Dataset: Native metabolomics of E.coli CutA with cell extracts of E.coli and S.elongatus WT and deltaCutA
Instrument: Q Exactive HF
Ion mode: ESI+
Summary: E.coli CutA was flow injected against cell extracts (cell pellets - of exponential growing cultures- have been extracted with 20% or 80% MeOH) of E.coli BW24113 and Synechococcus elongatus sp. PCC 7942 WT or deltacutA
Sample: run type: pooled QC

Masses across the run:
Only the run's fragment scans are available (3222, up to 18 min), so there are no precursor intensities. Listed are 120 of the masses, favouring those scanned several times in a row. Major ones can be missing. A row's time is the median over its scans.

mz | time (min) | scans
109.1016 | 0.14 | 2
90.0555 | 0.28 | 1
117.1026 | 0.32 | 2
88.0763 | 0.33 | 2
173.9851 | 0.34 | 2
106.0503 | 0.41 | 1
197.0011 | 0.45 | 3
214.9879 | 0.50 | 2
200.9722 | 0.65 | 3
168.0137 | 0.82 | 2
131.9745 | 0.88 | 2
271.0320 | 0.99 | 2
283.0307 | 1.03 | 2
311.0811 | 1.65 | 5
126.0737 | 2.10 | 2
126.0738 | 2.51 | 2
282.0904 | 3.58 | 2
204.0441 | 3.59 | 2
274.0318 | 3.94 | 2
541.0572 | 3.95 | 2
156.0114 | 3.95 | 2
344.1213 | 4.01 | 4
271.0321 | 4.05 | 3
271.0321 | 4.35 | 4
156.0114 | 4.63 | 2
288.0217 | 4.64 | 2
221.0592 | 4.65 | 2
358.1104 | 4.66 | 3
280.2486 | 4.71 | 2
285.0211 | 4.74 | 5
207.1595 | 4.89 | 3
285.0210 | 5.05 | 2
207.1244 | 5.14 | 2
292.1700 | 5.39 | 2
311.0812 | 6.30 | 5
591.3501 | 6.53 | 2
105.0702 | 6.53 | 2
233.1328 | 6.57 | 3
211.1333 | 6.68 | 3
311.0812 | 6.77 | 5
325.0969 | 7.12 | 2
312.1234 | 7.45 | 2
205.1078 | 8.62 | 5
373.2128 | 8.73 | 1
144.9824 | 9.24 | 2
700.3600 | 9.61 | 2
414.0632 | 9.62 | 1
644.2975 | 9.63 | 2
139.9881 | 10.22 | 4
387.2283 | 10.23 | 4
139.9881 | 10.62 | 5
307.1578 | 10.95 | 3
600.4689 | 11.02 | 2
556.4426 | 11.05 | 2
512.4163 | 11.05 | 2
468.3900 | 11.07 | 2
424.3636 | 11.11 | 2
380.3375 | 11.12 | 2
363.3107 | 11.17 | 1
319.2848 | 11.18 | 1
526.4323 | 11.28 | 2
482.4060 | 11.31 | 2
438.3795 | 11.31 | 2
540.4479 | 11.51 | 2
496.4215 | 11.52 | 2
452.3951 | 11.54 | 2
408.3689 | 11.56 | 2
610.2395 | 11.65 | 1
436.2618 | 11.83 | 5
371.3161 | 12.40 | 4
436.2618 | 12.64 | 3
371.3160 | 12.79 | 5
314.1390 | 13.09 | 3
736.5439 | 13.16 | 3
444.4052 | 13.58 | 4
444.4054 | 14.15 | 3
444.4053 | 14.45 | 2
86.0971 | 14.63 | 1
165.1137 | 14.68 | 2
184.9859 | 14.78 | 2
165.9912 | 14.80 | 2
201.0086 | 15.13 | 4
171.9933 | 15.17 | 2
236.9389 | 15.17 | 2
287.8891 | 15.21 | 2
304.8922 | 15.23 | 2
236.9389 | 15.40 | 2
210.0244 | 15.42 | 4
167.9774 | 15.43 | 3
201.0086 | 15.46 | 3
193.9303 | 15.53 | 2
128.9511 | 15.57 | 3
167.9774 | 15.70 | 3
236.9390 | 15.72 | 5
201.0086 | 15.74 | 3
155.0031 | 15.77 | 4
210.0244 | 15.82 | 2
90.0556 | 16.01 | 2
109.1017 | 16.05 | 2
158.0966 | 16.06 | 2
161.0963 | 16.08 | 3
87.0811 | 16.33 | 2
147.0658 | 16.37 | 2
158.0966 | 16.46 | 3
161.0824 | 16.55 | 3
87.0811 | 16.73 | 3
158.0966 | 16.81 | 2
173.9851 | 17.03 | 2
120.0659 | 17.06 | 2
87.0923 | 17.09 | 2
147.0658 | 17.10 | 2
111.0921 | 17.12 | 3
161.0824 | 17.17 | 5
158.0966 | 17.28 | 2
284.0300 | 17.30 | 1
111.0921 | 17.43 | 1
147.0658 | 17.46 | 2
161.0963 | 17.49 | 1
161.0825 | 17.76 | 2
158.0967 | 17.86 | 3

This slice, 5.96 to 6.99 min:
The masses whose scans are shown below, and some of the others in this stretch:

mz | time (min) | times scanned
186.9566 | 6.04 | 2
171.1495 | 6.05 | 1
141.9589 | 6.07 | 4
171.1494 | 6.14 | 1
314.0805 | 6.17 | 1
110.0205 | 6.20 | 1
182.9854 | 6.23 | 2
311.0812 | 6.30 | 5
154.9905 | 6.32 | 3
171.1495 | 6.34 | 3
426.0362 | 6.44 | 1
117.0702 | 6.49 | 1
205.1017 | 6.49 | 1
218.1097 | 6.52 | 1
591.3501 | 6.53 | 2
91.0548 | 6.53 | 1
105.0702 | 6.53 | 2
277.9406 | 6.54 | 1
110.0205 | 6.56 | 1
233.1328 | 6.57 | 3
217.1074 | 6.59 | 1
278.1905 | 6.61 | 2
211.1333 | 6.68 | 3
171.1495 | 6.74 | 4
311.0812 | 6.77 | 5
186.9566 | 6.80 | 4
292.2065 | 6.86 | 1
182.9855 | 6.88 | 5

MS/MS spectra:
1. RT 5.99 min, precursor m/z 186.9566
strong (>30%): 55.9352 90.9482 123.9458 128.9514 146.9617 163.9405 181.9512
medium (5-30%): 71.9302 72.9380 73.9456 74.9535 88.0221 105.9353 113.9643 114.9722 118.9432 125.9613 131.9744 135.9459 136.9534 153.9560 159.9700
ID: Reads as inorganic or metal-containing ion.

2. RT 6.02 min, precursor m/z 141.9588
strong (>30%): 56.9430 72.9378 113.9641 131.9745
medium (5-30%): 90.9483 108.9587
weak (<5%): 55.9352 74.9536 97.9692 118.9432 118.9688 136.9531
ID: Reads as inorganic or metal-containing ion.

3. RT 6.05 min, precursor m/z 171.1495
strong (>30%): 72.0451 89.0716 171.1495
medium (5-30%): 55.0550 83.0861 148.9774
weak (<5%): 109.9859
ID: C9H19N2O+; most likely C9H18N2O as [M+H]+. No structure assigned.
Peak assignments:
- 55.0550 C4H7+
- 72.0451 C3H6NO+
- 83.0861 C6H11+
- 89.0716 C3H9N2O+
- 171.1495 C9H19N2O+ precursor
Possible structures for C9H18N2O [M+H]+ (probability):
- 3-Cyclohexyl-1,1-dimethylurea, CN(C)C(=O)NC1CCCCC1, p=28%
- none of these, p=72%

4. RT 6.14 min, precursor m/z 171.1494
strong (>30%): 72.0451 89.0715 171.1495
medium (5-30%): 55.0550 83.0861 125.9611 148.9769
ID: C9H19N2O+; most likely C9H18N2O as [M+H]+. No structure assigned.
Peak assignments:
- 55.0550 C4H7+
- 72.0451 C3H6NO+
- 83.0861 C6H11+
- 89.0715 C3H9N2O+
- 171.1495 C9H19N2O+ precursor
Possible structures for C9H18N2O [M+H]+ (probability):
- 3-Cyclohexyl-1,1-dimethylurea, CN(C)C(=O)NC1CCCCC1, p=28%
- none of these, p=72%

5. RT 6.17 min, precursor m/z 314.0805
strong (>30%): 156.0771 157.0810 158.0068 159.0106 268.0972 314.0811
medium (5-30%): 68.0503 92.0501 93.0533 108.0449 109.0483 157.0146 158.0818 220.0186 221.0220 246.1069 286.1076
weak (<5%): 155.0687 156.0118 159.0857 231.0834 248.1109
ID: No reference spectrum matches. Formula: undetermined.

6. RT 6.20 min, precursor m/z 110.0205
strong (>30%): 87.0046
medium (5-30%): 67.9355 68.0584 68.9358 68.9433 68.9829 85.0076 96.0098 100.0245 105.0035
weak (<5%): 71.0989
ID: Reads as inorganic or metal-containing ion.

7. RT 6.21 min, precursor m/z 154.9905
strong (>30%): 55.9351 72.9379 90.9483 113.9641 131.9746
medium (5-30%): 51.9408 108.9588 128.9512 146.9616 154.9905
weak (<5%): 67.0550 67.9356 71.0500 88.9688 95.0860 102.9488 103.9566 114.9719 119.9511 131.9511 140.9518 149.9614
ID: Reads as inorganic or metal-containing ion.

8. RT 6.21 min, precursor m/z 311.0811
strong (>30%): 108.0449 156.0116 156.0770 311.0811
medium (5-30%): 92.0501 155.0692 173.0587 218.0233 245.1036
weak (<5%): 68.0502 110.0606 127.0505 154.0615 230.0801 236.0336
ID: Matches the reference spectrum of Sulfadimethoxine. Formula C12H14N4O4S, ion [M+H]+, structure COc1cc(NS(=O)(=O)c2ccc(N)cc2)nc(OC)n1. Alternative with the same formula: Sulfadoxine (COc1ncnc(NS(=O)(=O)c2ccc(N)cc2)c1OC). (Benzene and substituted derivatives).
Peak assignments:
- 68.0502 C4H6N+
- 92.0501 C6H6N+
- 108.0449 C6H6NO+
- 110.0606 C6H8NO+
- 127.0505 C5H7N2O2+
- 154.0615 C6H8N3O2+
- 156.0116 C6H6NO2S+
- 156.0770 C6H10N3O2+
- 218.0233 C6H8N3O4S+
- 245.1036 C12H13N4O2+
- 311.0811 C12H15N4O4S+ precursor

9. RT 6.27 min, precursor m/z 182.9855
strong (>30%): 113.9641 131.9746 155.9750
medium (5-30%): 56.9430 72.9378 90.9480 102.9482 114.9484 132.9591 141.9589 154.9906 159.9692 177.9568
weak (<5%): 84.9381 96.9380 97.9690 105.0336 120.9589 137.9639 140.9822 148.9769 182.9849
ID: Reads as inorganic or metal-containing ion.

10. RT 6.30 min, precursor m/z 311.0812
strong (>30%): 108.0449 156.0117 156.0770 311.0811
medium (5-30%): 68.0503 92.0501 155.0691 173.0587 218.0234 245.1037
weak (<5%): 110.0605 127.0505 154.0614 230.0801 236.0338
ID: Neutral formula C12H14N4O4S ([M+H]+); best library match Sulfadimethoxine, SMILES COc1cc(NS(=O)(=O)c2ccc(N)cc2)nc(OC)n1. Alternative with the same formula: Sulfadoxine (COc1ncnc(NS(=O)(=O)c2ccc(N)cc2)c1OC). Class: Benzenoids > Benzene and substituted derivatives.
Peak assignments:
- 68.0503 C4H6N+
- 92.0501 C6H6N+
- 108.0449 C6H6NO+
- 110.0605 C6H8NO+
- 127.0505 C5H7N2O2+
- 154.0614 C6H8N3O2+
- 156.0117 C6H6NO2S+
- 156.0770 C6H10N3O2+
- 218.0234 C6H8N3O4S+
- 245.1037 C12H13N4O2+
- 311.0811 C12H15N4O4S+ precursor

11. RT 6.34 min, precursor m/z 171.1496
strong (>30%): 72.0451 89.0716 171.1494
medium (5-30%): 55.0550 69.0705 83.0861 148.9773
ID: C9H19N2O+; most likely C9H18N2O as [M+H]+. No structure assigned.
Peak assignments:
- 55.0550 C4H7+
- 69.0705 C5H9+
- 72.0451 C3H6NO+
- 83.0861 C6H11+
- 89.0716 C3H9N2O+
- 171.1494 C9H19N2O+ precursor
Possible structures for C9H18N2O [M+H]+ (probability):
- 3-Cyclohexyl-1,1-dimethylurea, CN(C)C(=O)NC1CCCCC1, p=28%
- none of these, p=72%

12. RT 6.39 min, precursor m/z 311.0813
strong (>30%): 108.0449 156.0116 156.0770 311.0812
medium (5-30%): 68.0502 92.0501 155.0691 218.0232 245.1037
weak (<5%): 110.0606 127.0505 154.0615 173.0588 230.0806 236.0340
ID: [M+H]+, C12H14N4O4S, COc1cc(NS(=O)(=O)c2ccc(N)cc2)nc(OC)n1, Sulfadimethoxine [level 2] The isomer Sulfadoxine (COc1ncnc(NS(=O)(=O)c2ccc(N)cc2)c1OC) fits about as well.
Peak assignments:
- 92.0501 C6H6N+
- 108.0449 C6H6NO+
- 110.0606 C6H8NO+
- 127.0505 C5H7N2O2+
- 154.0615 C6H8N3O2+
- 156.0116 C6H6NO2S+
- 156.0770 C6H10N3O2+
- 218.0232 C6H8N3O4S+
- 245.1037 C12H13N4O2+
- 311.0812 C12H15N4O4S+ precursor

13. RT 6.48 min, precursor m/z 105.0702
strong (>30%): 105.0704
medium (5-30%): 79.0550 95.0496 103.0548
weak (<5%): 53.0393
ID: Ion formula C8H9+; adduct and structure open.

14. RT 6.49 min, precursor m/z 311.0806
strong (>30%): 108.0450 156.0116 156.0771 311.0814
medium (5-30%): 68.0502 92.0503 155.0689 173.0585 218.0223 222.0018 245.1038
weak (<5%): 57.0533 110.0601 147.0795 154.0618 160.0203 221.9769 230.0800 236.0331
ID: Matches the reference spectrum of Sulfadimethoxine. Formula C12H14N4O4S, ion [M+H]+, structure COc1cc(NS(=O)(=O)c2ccc(N)cc2)nc(OC)n1. The spectrum does not separate it from Sulfadoxine (COc1ncnc(NS(=O)(=O)c2ccc(N)cc2)c1OC).
Peak assignments:
- 92.0503 C6H6N+
- 108.0450 C6H6NO+
- 110.0601 C6H8NO+
- 154.0618 C6H8N3O2+
- 156.0116 C6H6NO2S+
- 156.0771 C6H10N3O2+
- 245.1038 C12H13N4O2+
- 311.0814 C12H15N4O4S+ precursor

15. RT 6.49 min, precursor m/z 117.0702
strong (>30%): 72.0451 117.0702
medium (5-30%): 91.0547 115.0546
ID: Ion formula C9H9+; adduct and structure open. Possibly formed in the source. Much of the strong signal is not assigned to this ion.

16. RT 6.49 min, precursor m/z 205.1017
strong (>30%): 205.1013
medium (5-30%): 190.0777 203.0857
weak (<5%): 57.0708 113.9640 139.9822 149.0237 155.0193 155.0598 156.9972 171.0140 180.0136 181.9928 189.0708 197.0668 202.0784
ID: Ion formula C16H13+; adduct and structure open. Possibly formed in the source.

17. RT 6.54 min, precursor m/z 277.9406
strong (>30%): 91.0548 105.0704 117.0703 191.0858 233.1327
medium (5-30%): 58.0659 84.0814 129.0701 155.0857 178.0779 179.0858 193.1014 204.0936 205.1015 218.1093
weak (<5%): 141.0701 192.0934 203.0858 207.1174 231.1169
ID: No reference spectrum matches. Formula: undetermined.

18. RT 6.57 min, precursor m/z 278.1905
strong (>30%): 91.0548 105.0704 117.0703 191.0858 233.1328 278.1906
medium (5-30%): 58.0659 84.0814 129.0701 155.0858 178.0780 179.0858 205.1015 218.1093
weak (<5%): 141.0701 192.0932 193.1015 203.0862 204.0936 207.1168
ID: Neutral formula C20H23N ([M+H]+); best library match Amitriptyline, SMILES c12ccccc1CCc1ccccc1C2=CCCN(C)C. Regioisomers cannot be ruled out by MS2.
Peak assignments:
- 58.0659 C3H8N+ dimethyliminium
- 84.0814 C5H10N+
- 91.0548 C7H7+ benzyl/tropylium
- 105.0704 C8H9+
- 117.0703 C9H9+
- 129.0701 C10H9+
- 141.0701 C11H9+
- 155.0858 C12H11+
- 179.0858 C14H11+
- 191.0858 C15H11+
- 193.1015 C15H13+
- 205.1015 C16H13+ (piece *C=C1c2ccccc2CCc2ccccc21)
- 207.1168 C16H15+ (piece *C=C1c2ccccc2CCc2ccccc21)
- 218.1093 C17H14+•
- 233.1328 C18H17+
- 278.1906 C20H24N+ precursor

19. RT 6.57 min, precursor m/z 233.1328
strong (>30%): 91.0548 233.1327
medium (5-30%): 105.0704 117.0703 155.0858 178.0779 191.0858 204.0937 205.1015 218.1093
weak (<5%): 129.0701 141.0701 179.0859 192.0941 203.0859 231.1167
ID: Ion formula C18H17+; adduct and structure open.
Peak assignments:
- 91.0548 C7H7+
- 105.0704 C8H9+
- 117.0703 C9H9+
- 129.0701 C10H9+
- 155.0858 C12H11+
- 191.0858 C15H11+
- 203.0859 C16H11+
- 204.0937 C16H12+•
- 205.1015 C16H13+
- 218.1093 C17H14+•
- 233.1327 C18H17+ precursor

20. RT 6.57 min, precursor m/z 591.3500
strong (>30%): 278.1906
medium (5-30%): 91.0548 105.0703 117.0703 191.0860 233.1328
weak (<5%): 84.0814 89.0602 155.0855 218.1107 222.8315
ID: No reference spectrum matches. Tentative formulas, best first: C28H51N2O11+ 0.61. Assuming C28H51N2O11+: assigned product ions: 278.1906 C20H24N+, 233.1328 C18H17+, 191.0860 C15H11+, 117.0703 C9H9+, 105.0703 C8H9+, 91.0548 C7H7+.

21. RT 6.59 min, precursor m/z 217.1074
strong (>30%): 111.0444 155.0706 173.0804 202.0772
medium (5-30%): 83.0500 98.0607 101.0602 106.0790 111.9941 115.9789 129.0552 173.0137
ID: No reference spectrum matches. Formula: undetermined.

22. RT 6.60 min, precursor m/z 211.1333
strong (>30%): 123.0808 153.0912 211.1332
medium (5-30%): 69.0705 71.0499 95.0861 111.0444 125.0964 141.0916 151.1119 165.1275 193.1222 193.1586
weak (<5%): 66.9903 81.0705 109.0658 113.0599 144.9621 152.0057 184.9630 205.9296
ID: Ion formula C12H19O3+; adduct and structure open.
Peak assignments:
- 69.0705 C5H9+
- 71.0499 C4H7O+
- 81.0705 C6H9+
- 95.0861 C7H11+
- 111.0444 C6H7O2+
- 113.0599 C6H9O2+
- 123.0808 C8H11O+
- 125.0964 C8H13O+
- 141.0916 C8H13O2+
- 151.1119 C10H15O+
- 153.0912 C9H13O2+
- 165.1275 C11H17O+
- 193.1222 C12H17O2+
- 211.1332 C12H19O3+ precursor

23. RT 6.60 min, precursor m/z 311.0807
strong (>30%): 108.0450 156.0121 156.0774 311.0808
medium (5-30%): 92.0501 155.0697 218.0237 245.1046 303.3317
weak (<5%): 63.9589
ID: [M+H]+ of Sulfadimethoxine (C12H14N4O4S); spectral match. COc1cc(NS(=O)(=O)c2ccc(N)cc2)nc(OC)n1.
Peak assignments:
- 92.0501 C6H6N+ (piece *c1ccc(N)cc1)
- 108.0450 C6H6NO+
- 156.0121 C6H6NO2S+ (piece *S(=O)(=O)c1ccc(N)cc1)
- 156.0774 C6H10N3O2+ (piece *Nc1cc(OC)nc(OC)n1)
- 218.0237 C6H8N3O4S+ (piece *S(=O)(=O)Nc1cc(OC)nc(OC)n1)
- 245.1046 C12H13N4O2+
- 311.0808 C12H15N4O4S+ precursor

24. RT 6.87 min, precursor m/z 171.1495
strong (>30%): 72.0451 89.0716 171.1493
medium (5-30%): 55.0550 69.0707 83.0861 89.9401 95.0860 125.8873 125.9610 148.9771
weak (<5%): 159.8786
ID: C9H19N2O+; most likely C9H18N2O as [M+H]+. No structure assigned.
Peak assignments:
- 55.0550 C4H7+
- 69.0707 C5H9+
- 72.0451 C3H6NO+
- 83.0861 C6H11+
- 89.0716 C3H9N2O+
- 95.0860 C7H11+
- 171.1493 C9H19N2O+ precursor
Possible structures for C9H18N2O [M+H]+ (probability):
- 3-Cyclohexyl-1,1-dimethylurea, CN(C)C(=O)NC1CCCCC1, p=28%
- none of these, p=72%

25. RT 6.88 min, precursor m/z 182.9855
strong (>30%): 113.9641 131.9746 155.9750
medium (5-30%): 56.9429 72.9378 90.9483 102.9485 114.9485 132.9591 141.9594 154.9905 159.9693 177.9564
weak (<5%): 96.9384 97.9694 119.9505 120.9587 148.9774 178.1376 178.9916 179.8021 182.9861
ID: Reads as inorganic or metal-containing ion.

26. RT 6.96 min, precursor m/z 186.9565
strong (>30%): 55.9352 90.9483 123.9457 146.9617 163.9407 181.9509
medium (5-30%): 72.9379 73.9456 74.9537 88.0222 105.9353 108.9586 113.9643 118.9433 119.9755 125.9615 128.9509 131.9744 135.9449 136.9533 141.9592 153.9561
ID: Reads as inorganic or metal-containing ion.

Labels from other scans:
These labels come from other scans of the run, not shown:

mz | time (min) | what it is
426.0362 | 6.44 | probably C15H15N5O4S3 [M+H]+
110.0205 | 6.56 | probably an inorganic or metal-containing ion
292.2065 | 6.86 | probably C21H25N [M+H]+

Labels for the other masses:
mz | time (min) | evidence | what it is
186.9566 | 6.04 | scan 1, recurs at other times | probably an inorganic or metal-containing ion (perhaps background, or a peak's tail)
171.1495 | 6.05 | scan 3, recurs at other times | probably C9H18N2O [M+H]+ (perhaps background, or a peak's tail)
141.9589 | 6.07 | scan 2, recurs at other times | probably an inorganic or metal-containing ion (perhaps background, or a peak's tail)
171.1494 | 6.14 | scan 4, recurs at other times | probably C9H18N2O [M+H]+ (perhaps background, or a peak's tail)
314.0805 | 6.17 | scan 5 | unassigned
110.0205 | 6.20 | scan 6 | probably an inorganic or metal-containing ion
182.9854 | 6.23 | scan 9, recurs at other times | probably an inorganic or metal-containing ion (perhaps background, or a peak's tail)
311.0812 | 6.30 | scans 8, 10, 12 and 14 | putatively Sulfadimethoxine or an isomer, C12H14N4O4S [M+H]+, often an added standard
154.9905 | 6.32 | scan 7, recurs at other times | probably an inorganic or metal-containing ion (perhaps background, or a peak's tail)
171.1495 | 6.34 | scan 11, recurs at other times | probably C9H18N2O [M+H]+ (perhaps background, or a peak's tail)
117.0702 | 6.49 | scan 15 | probably C9H9+ (the spectrum may be mixed)
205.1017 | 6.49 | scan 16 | probably C16H13+
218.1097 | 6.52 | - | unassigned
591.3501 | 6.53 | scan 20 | unassigned
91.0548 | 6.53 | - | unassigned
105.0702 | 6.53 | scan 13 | probably C8H9+
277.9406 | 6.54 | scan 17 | unassigned
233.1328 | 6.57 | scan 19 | C18H17+
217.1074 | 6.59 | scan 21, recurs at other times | unassigned (perhaps background, or a peak's tail)
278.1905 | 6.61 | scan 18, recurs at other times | putatively Amitriptyline, C20H23N [M+H]+ (perhaps background, or a peak's tail)
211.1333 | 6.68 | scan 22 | C12H19O3+
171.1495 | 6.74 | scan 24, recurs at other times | probably C9H18N2O [M+H]+ (perhaps background, or a peak's tail)
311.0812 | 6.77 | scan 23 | putatively Sulfadimethoxine, C12H14N4O4S [M+H]+, often an added standard
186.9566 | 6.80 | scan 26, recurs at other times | probably an inorganic or metal-containing ion (perhaps background, or a peak's tail)
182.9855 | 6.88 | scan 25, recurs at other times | probably an inorganic or metal-containing ion (perhaps background, or a peak's tail)